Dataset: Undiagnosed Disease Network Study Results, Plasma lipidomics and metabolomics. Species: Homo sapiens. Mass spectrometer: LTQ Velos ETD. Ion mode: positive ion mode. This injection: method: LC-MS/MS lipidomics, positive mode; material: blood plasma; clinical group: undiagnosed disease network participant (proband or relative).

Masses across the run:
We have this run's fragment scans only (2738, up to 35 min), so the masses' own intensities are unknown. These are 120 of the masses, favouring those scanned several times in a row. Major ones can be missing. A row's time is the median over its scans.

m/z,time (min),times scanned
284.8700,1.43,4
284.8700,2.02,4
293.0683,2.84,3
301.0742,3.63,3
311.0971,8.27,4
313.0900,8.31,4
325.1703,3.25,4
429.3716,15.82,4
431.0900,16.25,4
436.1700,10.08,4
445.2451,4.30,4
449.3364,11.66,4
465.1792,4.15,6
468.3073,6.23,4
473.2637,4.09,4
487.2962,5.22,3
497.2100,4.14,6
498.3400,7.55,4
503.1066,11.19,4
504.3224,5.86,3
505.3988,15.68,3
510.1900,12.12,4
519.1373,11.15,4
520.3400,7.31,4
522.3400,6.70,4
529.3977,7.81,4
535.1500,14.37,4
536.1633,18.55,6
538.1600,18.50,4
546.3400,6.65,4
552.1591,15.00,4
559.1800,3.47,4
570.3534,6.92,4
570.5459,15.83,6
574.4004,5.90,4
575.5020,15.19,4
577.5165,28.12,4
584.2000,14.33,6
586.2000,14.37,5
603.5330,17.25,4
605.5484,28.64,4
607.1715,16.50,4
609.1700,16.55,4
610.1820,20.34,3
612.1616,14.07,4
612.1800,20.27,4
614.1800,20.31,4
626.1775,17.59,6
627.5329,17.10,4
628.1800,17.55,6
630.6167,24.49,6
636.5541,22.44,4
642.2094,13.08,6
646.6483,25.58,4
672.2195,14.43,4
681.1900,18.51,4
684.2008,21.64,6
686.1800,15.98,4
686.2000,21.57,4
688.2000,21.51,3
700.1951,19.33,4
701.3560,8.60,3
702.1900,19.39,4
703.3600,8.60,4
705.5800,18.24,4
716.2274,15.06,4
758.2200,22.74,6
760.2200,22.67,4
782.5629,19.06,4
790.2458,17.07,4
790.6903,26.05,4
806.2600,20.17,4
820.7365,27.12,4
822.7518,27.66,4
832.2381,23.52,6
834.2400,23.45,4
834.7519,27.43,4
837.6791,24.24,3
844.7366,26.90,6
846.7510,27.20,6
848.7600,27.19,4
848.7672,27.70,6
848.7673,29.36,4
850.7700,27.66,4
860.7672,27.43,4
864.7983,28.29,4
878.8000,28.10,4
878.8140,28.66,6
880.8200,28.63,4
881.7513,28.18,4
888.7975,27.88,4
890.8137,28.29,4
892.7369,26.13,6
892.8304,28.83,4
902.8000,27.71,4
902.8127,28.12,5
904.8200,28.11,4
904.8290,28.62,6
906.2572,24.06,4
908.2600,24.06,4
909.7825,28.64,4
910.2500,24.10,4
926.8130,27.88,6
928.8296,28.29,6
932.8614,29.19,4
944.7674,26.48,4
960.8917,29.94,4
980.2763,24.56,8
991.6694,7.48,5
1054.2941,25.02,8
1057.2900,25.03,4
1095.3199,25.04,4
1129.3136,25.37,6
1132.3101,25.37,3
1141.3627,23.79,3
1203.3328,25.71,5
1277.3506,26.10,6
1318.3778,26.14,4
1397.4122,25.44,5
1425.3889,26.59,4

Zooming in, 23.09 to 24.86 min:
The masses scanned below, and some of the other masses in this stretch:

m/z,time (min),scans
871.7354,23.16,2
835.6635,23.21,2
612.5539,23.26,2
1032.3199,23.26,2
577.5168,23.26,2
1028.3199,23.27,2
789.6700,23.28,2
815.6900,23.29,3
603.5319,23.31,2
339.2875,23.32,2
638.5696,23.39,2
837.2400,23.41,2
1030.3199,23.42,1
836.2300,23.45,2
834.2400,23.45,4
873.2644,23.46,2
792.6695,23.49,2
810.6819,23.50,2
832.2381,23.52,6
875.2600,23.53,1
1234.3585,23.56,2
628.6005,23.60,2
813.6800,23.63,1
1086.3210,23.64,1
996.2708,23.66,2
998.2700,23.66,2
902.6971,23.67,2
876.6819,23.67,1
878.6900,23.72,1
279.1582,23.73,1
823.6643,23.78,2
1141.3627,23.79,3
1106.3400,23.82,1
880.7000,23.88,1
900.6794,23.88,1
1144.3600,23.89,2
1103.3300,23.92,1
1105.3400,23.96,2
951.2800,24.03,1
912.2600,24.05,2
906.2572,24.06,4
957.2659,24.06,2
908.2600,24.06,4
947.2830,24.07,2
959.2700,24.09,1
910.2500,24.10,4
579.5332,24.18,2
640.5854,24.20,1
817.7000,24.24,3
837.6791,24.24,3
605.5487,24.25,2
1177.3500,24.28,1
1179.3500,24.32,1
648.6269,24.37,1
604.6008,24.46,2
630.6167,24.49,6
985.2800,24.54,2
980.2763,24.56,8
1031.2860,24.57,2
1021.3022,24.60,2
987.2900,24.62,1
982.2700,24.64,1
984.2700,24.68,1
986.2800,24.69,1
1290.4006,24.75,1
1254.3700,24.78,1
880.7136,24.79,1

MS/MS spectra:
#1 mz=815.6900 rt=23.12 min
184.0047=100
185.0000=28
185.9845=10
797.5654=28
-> Ion formula probably C47H94N2O6P+. What was isolated is the M+2 isotope of that ion.

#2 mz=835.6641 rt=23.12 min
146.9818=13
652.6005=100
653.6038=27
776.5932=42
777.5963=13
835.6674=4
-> Lipid SM 42:2;O2 (C47H93N2O6P, [M+Na]+); chains and positions are not fixed.
Peak assignments: m/z 835.6674 C47H93N2NaO6P+ precursor; m/z 776.5932 C44H84NNaO6P+ loss of C3H9N; m/z 146.9818 C2H5NaO4P+

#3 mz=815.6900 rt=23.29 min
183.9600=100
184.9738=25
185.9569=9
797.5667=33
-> Ion formula probably C47H94N2O6P+. What was isolated is the M+2 isotope of that ion.

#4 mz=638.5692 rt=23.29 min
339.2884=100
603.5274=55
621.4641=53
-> C39H76NO5+; most likely C39H72O5 as [M+NH4]+. No structure assigned.

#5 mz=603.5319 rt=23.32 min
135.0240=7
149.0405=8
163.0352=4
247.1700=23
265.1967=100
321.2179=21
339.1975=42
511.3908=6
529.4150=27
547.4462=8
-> Ion formula C39H71O4+; adduct and structure open. A better scan would help confirm this.

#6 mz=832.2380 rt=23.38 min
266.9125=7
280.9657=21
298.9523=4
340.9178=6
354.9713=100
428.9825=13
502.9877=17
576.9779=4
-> Reads as siloxane background ion. A better scan would help confirm this.

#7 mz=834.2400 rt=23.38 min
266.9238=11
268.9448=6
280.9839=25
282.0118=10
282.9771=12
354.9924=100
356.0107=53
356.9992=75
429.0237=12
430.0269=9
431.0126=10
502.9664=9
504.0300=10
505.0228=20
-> Reads as siloxane background ion. A better scan would help confirm this.

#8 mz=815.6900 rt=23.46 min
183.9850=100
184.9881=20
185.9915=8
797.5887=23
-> Ion formula probably C47H94N2O6P+. What was isolated is the M+2 isotope of that ion.

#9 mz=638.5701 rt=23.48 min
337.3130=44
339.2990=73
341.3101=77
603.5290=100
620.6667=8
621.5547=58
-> Ion formula probably C39H76NO5+.

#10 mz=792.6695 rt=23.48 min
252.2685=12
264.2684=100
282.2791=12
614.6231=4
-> Likely the lipid HexCer 42:2;O2 (C48H91NO8, [M+H-H2O]+).
Peak assignments: m/z 614.6231 C42H80NO+ loss of C6H10O6; m/z 282.2791 C18H36NO+; m/z 264.2684 C18H34N+; m/z 252.2685 C17H34N+

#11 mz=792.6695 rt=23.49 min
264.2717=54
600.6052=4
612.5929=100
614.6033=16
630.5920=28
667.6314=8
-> Likely the lipid HexCer 42:2;O2 (C48H91NO8, [M+H-H2O]+).
Peak assignments: m/z 630.5920 C42H78O3+•; m/z 612.5929 C38H78NO4+ loss of C10H12O3; m/z 600.6052 C41H78NO+ loss of C7H12O6

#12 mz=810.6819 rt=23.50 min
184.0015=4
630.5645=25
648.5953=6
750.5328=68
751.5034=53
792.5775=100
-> Ion formula probably C48H92NO8+. A better scan would help confirm this. Much of the strong signal is not assigned to this ion.

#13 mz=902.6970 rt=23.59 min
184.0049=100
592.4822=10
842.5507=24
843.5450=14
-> Ion formula probably C54H97NO7P+. A better scan would help confirm this. Much of the strong signal is not assigned to this ion.

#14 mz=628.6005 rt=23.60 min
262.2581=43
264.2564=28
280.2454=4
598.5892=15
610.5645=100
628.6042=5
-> Ion formula probably C42H78NO2+. A better scan would help confirm this.

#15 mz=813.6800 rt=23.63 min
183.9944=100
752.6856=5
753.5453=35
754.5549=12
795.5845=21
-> Ion formula probably C47H94N2O6P+.

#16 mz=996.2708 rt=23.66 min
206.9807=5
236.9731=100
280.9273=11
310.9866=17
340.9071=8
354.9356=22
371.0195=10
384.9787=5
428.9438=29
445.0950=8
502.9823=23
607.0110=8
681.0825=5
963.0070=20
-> Reads as siloxane background ion. A better scan would help confirm this.

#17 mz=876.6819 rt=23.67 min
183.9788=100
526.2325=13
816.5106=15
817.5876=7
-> Tentatively the lipid PC 44:4 (C52H96NO8P, [M+H-H2O]+).

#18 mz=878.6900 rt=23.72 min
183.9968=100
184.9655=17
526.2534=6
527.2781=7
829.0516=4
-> Ion formula probably C52H95NO7P+. What was isolated is the M+2 isotope of that ion.

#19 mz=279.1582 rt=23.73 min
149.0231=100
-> C16H23O4+; most likely C16H22O4 as [M+H]+. No structure assigned. Likely class: Benzene and substituted derivatives.
Peak assignments: m/z 149.0231 C8H5O3+ loss of C8H18O
Chance of each structure for C16H22O4 [M+H]+: Diisobutyl phthalate, CC(C)COC(=O)c1ccccc1C(=O)OCC(C)C, p=29%; Dibutyl phthalate, CCCCOC(=O)c1ccccc1C(=O)OCCCC, p=6%; Octyl hydrogen phthalate, CCCCCCCCOC(=O)c1ccccc1C(=O)O, p=5%; not listed, p=60%

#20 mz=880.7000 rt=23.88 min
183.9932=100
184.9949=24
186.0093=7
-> Ion formula probably C52H97NO7P+. What was isolated is the M+2 isotope of that ion.

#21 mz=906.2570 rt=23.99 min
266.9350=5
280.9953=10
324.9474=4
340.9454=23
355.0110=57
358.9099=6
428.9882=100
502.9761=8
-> Reads as siloxane background ion. A better scan would help confirm this.

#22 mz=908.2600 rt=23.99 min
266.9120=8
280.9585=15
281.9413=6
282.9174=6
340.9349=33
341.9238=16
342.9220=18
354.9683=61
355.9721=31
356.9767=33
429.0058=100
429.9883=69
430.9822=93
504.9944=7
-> Reads as siloxane background ion. A better scan would help confirm this.

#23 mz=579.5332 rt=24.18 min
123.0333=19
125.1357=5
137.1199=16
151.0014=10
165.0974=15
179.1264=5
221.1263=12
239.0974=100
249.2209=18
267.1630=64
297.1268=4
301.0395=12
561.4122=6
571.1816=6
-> Ion formula C37H71O4+; adduct and structure open. A better scan would help confirm this.

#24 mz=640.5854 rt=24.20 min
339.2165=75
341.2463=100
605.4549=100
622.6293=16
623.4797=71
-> Ion formula probably C39H78NO5+.

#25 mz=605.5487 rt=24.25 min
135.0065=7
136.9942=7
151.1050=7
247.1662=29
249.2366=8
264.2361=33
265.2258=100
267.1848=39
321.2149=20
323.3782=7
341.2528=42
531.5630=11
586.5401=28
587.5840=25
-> Ion formula C39H73O4+; adduct and structure open. A better scan would help confirm this. Much of the strong signal is not assigned to this ion.

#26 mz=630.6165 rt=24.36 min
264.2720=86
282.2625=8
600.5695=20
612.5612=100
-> Ion formula probably C42H80NO2+. Much of the strong signal is not assigned to this ion.

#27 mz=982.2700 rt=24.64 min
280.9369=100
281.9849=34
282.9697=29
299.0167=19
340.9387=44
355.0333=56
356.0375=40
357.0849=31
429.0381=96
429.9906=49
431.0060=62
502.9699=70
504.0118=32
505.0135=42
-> Reads as siloxane background ion. A better scan would help confirm this.

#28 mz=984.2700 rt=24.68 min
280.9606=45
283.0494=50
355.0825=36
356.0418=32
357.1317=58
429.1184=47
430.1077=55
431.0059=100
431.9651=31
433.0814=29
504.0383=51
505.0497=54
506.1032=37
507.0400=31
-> Reads as siloxane background ion. A better scan would help confirm this.

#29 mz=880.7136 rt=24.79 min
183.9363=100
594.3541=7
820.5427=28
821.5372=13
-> Ion formula probably C52H99NO7P+. A better scan would help confirm this. Much of the strong signal is not assigned to this ion.

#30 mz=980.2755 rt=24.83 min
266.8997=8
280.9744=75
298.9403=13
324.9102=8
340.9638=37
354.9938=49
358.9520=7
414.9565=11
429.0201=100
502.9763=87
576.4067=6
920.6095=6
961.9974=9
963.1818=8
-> Reads as siloxane background ion. A better scan would help confirm this.

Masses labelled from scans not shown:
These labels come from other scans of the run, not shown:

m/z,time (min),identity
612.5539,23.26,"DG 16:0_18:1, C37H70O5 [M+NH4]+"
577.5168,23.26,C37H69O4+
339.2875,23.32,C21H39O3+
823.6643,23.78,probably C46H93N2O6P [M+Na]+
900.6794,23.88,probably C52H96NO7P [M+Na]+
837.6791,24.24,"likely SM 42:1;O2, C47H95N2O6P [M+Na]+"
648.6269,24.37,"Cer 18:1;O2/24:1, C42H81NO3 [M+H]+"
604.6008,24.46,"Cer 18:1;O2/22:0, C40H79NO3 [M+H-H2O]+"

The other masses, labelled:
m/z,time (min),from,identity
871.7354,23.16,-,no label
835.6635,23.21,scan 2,"SM 42:2;O2, C47H93N2O6P [M+Na]+"
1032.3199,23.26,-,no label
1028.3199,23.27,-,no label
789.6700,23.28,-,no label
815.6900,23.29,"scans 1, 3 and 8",perhaps an isotope peak of C47H94N2O6P+
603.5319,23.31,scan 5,probably C39H71O4+
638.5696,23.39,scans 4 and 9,probably C39H72O5 [M+NH4]+
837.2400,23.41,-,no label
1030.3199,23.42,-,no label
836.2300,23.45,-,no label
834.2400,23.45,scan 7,probably a siloxane background ion
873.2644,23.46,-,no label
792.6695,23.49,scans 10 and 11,"likely HexCer 42:2;O2, C48H91NO8 [M+H-H2O]+"
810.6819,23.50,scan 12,tentatively C48H92NO8+ (the spectrum may be mixed)
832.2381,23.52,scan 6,probably a siloxane background ion
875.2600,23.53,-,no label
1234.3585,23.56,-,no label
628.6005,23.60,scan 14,tentatively C42H78NO2+
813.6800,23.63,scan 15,tentatively C47H94N2O6P+
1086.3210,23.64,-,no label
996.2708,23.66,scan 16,probably a siloxane background ion
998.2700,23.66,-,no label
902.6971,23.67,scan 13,tentatively C54H97NO7P+ (the spectrum may be mixed)
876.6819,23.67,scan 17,"tentatively PC 44:4, C52H96NO8P [M+H-H2O]+"
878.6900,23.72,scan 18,perhaps an isotope peak of C52H95NO7P+
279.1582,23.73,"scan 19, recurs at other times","probably C16H22O4 [M+H]+ (perhaps background, or a peak's tail)"
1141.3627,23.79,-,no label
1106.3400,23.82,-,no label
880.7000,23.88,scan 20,perhaps an isotope peak of C52H97NO7P+
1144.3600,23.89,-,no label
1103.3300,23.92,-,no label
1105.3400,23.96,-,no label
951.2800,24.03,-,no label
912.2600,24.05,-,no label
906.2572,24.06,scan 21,probably a siloxane background ion
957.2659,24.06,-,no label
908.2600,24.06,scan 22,probably a siloxane background ion
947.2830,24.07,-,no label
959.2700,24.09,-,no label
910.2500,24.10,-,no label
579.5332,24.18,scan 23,probably C37H71O4+
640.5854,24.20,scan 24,tentatively C39H78NO5+
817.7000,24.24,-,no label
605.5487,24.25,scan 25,probably C39H73O4+ (the spectrum may be mixed)
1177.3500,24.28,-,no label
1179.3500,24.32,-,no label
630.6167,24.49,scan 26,tentatively C42H80NO2+ (the spectrum may be mixed)
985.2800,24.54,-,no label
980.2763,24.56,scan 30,probably a siloxane background ion
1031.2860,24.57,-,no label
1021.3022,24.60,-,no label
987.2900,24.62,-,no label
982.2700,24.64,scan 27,probably a siloxane background ion
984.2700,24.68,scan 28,probably a siloxane background ion
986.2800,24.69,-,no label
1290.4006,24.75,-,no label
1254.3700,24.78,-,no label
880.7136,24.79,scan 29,tentatively C52H99NO7P+ (the spectrum may be mixed)